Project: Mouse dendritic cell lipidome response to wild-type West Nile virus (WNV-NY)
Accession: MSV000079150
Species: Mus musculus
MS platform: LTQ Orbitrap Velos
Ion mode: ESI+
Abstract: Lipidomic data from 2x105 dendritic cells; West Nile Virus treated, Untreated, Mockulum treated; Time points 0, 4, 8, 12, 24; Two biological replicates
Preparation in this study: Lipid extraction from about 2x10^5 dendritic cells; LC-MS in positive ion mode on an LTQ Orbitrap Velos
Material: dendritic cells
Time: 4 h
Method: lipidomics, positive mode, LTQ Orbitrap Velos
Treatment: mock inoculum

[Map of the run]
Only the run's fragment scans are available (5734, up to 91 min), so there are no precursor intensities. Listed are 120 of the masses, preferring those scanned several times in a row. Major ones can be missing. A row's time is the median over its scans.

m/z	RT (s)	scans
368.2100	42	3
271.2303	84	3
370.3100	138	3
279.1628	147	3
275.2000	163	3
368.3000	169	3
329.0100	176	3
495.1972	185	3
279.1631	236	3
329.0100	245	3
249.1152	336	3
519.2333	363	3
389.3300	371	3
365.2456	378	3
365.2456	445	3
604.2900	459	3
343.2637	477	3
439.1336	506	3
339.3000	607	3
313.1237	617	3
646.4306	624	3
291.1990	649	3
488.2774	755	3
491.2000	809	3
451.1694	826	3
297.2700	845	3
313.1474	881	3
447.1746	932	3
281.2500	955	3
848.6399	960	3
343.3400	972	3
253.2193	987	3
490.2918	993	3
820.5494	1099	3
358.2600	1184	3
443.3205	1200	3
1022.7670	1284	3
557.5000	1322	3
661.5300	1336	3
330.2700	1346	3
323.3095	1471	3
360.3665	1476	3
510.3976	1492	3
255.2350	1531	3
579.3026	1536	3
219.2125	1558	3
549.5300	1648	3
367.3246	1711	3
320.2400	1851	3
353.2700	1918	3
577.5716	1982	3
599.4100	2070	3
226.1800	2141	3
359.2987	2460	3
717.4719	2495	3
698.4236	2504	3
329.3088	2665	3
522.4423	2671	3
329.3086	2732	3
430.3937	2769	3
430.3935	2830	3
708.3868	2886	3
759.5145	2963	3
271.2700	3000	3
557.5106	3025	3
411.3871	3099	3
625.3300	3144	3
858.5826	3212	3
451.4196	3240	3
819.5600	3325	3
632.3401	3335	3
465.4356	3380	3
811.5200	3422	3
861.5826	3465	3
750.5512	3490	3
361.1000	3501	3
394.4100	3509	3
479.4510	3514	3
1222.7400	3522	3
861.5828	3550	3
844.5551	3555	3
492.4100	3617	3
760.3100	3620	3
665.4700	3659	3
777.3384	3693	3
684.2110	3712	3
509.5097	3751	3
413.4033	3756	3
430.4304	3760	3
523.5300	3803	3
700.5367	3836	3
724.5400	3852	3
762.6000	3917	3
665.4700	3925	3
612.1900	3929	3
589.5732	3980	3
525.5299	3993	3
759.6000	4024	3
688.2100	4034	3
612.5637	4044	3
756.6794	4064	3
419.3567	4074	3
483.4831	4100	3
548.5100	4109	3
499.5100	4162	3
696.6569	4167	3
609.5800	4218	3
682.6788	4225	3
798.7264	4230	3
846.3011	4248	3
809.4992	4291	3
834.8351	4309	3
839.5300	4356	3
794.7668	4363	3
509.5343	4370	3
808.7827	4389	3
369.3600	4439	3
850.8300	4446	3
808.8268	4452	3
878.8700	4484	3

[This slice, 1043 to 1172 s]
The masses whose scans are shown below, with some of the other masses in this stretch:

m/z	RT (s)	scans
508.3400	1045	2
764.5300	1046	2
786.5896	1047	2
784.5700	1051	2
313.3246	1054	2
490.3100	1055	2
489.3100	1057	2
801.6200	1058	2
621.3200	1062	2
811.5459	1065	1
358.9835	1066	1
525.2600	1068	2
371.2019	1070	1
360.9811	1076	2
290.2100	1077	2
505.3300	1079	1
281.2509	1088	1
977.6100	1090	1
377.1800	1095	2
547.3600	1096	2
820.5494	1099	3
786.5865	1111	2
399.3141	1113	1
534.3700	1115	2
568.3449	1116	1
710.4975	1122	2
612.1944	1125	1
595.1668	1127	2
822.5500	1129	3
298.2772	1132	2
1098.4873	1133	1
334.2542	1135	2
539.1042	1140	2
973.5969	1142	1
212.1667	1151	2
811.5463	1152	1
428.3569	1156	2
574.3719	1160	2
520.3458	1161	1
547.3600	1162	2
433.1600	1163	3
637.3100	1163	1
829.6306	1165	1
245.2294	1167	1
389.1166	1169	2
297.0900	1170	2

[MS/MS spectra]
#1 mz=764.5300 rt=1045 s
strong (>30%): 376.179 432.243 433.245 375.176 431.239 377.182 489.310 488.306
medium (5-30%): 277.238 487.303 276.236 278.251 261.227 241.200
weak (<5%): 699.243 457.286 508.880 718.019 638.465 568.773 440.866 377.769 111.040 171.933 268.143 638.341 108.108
Tentative composition C43H75NO8P+.

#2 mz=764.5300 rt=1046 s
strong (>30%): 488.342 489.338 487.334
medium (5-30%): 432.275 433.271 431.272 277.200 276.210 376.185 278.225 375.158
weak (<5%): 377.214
Tentative composition C43H75NO8P+. Estimated probability 0.51.
Peak formulas, by exact mass:
- 375.158 C17H28O7P+
- 431.272 C25H37NO5+•
- 432.275 C18H43NO8P+
- 489.338 C26H50O6P+

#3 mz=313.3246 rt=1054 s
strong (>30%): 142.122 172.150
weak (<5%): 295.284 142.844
Ion formula C19H41N2O+; adduct and structure open. This scan alone may not settle the call.

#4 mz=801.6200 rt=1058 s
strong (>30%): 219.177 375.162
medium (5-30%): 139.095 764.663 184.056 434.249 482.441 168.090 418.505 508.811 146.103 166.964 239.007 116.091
A weak lead: PC 36:3, C44H82NO8P, [M+NH4]+. Estimated probability 0.51.
Peak formulas, by exact mass:
- 168.090 C8H12N2O2+•
- 219.177 C15H23O+
- 434.249 C24H37NO4P+

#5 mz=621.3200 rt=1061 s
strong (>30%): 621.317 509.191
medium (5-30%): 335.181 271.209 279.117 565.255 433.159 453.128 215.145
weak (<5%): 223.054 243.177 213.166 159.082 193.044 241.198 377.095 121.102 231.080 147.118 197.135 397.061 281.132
Likely formula C33H50O7P2 ([M+H]+, ion C33H51O7P2+). Estimated probability 0.96. Likely class: Benzene and substituted derivatives.
Peak formulas, by exact mass:
- 159.082 C11H11O+
- 213.166 C16H21+
- 215.145 C15H19O+
- 223.054 C11H12O3P+
- 241.198 C18H25+
- 243.177 C17H23O+
- 271.209 C19H27O+
- 279.117 C15H20O3P+
- 433.159 C19H31O7P2+
- 453.128 C21H27O7P2+
- 509.191 C25H35O7P2+
- 565.255 C29H43O7P2+ (loss of C4H8)
- 621.317 C33H51O7P2+ precursor

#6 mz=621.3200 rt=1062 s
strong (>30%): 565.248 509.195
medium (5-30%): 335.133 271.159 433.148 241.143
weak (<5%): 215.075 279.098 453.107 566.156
Ion formula C33H51O7P2+; adduct and structure open. This scan alone may not settle the call.

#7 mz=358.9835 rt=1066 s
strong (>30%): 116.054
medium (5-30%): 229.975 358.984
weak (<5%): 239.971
Likely aluminium adduct ion: AlC15H8O7S+. Estimated probability 0.62.

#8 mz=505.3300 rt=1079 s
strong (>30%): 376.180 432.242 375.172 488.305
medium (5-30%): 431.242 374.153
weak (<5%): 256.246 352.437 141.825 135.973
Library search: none. Ranked ion formulas (unconfirmed): C28H45N2O6+, score 0.52. The first would be C28H41NO6 as [M+NH4]+. If C28H45N2O6+: fragment formulas: 488.305 C28H42NO6+, 432.242 C24H34NO6+, 376.180 C20H26NO6+. Neutral losses: NH3 to 488.305.

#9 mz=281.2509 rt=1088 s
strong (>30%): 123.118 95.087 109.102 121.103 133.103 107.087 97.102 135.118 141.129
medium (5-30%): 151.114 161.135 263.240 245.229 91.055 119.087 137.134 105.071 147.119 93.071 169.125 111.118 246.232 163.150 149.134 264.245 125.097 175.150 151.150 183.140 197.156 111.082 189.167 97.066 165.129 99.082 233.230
Level 4: C18H33O2+.
Peak formulas, by exact mass:
- 91.055 C7H7+
- 93.071 C7H9+
- 95.087 C7H11+
- 97.066 C6H9O+
- 97.102 C7H13+
- 99.082 C6H11O+
- 105.071 C8H9+
- 107.087 C8H11+
- 109.102 C8H13+
- 111.082 C7H11O+
- 111.118 C8H15+
- 119.087 C9H11+
- 121.103 C9H13+
- 123.118 C9H15+
- 125.097 C8H13O+
- 133.103 C10H13+
- 135.118 C10H15+
- 137.134 C10H17+
- 141.129 C9H17O+
- 147.119 C11H15+
- 149.134 C11H17+
- 151.114 C10H15O+
- 151.150 C11H19+
- 163.150 C12H19+
- 165.129 C11H17O+
- 169.125 C10H17O2+
- 183.140 C11H19O2+ (loss of C7H14)
- 197.156 C12H21O2+ (loss of C6H12)
- 233.230 C17H29+ (loss of CH4O2)
- 245.229 C18H29+ (loss of 2 H2O)
- 263.240 C18H31O+ (loss of H2O)

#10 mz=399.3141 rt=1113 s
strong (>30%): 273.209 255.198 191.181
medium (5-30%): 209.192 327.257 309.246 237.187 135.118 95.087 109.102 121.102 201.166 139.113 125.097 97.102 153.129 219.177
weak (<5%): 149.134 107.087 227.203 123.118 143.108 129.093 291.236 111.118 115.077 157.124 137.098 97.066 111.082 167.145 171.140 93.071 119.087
Tentative composition C23H43O5+. Estimated probability 0.63.
Peak formulas, by exact mass:
- 95.087 C7H11+
- 97.102 C7H13+
- 107.087 C8H11+
- 109.102 C8H13+
- 121.102 C9H13+
- 123.118 C9H15+
- 125.097 C8H13O+
- 135.118 C10H15+
- 139.113 C9H15O+
- 149.134 C11H17+
- 153.129 C10H17O+
- 191.181 C14H23+
- 201.166 C15H21+
- 209.192 C14H25O+
- 219.177 C15H23O+
- 227.203 C14H27O2+
- 237.187 C15H25O2+
- 255.198 C15H27O3+
- 273.209 C15H29O4+
- 309.246 C19H33O3+ (loss of C4H10O2)
- 327.257 C19H35O4+ (loss of C4H8O)

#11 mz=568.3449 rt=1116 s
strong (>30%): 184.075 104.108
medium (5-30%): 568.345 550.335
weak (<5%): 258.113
LPC 22:6, C30H50NO7P, [M+H]+; lysophosphatidylcholine by its class-specific fragments.
Peak formulas, by exact mass:
- 104.108 C5H14NO+
- 184.075 C5H15NO4P+
- 550.335 C30H49NO6P+ (loss of H2O)
- 568.345 C30H51NO7P+ precursor

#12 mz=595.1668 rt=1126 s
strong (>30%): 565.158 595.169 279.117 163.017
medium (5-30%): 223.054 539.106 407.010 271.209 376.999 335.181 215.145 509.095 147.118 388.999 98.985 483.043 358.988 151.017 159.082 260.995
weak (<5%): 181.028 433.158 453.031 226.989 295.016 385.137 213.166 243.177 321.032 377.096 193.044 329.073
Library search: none. Ranked ion formulas (unconfirmed): C25H32NaO15+, score 0.11. Neutral losses: CH2O to 565.158, C4H8 to 539.106. Small ions: 147.118 C11H15+.

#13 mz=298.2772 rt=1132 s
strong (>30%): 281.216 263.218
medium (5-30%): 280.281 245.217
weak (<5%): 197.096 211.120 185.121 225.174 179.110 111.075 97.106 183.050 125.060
Tentative composition C18H36NO2+. Some main peaks are unassigned, so the spectrum may be mixed.

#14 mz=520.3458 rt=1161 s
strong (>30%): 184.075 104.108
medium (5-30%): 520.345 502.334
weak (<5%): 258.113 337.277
Lipid: LPC 18:2 (C26H50NO7P, [M+H]+).
Peak formulas, by exact mass:
- 104.108 C5H14NO+
- 184.075 C5H15NO4P+
- 502.334 C26H49NO6P+ (loss of H2O)
- 520.345 C26H51NO7P+ precursor

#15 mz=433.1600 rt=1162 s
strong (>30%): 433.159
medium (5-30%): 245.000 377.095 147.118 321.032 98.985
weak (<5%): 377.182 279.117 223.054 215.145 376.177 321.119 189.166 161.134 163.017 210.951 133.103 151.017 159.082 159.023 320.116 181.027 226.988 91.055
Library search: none. No confident formula. Small ions: 161.134 C12H17+, 147.118 C11H15+.

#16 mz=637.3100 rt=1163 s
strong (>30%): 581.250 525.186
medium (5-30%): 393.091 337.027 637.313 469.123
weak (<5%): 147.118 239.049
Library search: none. Ranked ion formulas (unconfirmed): C27H50NaO15+, score 0.12. Neutral losses: C4H8 to 581.250.

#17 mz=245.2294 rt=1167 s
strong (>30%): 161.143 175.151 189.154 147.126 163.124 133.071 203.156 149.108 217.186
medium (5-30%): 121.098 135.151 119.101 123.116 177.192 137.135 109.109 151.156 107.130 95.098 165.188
Tentative composition C18H29+. May be an in-source fragment. Some main peaks are unassigned, so the spectrum may be mixed.

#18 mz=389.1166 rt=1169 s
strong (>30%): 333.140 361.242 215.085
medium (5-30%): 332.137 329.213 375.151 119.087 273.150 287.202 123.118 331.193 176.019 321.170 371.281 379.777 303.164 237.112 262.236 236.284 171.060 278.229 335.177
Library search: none. No confident formula. Small ions: 123.118 C9H15+, 119.087 C9H11+.

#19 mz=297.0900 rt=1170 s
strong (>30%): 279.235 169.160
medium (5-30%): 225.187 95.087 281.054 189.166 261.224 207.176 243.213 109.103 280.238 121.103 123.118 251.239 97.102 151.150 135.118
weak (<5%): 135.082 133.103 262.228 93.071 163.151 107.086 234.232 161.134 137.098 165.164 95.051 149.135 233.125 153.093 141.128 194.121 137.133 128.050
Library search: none. No confident formula. Small ions: 135.118 C10H15+, 123.118 C9H15+, 121.103 C9H13+, 109.103 C8H13+, 97.102 C7H13+, 95.087 C7H11+.

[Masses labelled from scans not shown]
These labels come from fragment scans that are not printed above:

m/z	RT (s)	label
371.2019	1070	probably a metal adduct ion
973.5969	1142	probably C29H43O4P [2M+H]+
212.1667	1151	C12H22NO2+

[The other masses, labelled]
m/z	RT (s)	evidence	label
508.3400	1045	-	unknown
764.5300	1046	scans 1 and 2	tentatively C43H75NO8P+
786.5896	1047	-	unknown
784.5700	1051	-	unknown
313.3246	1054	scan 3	probably C19H41N2O+
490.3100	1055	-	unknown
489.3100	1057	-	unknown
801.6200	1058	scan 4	tentatively PC 36:3, C44H82NO8P [M+NH4]+
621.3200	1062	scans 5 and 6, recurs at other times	probably C33H50O7P2 [M+H]+ (perhaps background, or a peak's tail)
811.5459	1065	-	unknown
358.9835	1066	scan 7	probably an aluminium adduct ion
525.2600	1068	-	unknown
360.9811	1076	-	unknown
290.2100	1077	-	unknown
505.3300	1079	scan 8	unknown
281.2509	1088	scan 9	C18H33O2+
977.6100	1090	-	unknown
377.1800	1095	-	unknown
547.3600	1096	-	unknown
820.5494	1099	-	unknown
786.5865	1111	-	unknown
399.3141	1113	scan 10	tentatively C23H43O5+
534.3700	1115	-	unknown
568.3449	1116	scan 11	LPC 22:6, C30H50NO7P [M+H]+
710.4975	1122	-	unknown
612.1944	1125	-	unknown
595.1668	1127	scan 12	unknown
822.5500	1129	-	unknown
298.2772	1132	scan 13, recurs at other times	tentatively C18H36NO2+ (the spectrum may be mixed) (perhaps background, or a peak's tail)
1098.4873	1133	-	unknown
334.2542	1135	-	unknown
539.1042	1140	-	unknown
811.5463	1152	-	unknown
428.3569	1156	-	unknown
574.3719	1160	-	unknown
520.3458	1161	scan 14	LPC 18:2, C26H50NO7P [M+H]+
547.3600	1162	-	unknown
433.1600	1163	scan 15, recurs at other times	unknown (perhaps background, or a peak's tail)
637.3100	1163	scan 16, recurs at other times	unknown (perhaps background, or a peak's tail)
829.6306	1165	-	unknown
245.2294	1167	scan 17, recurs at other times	tentatively C18H29+ (the spectrum may be mixed) (perhaps background, or a peak's tail)
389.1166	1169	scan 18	unknown
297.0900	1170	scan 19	unknown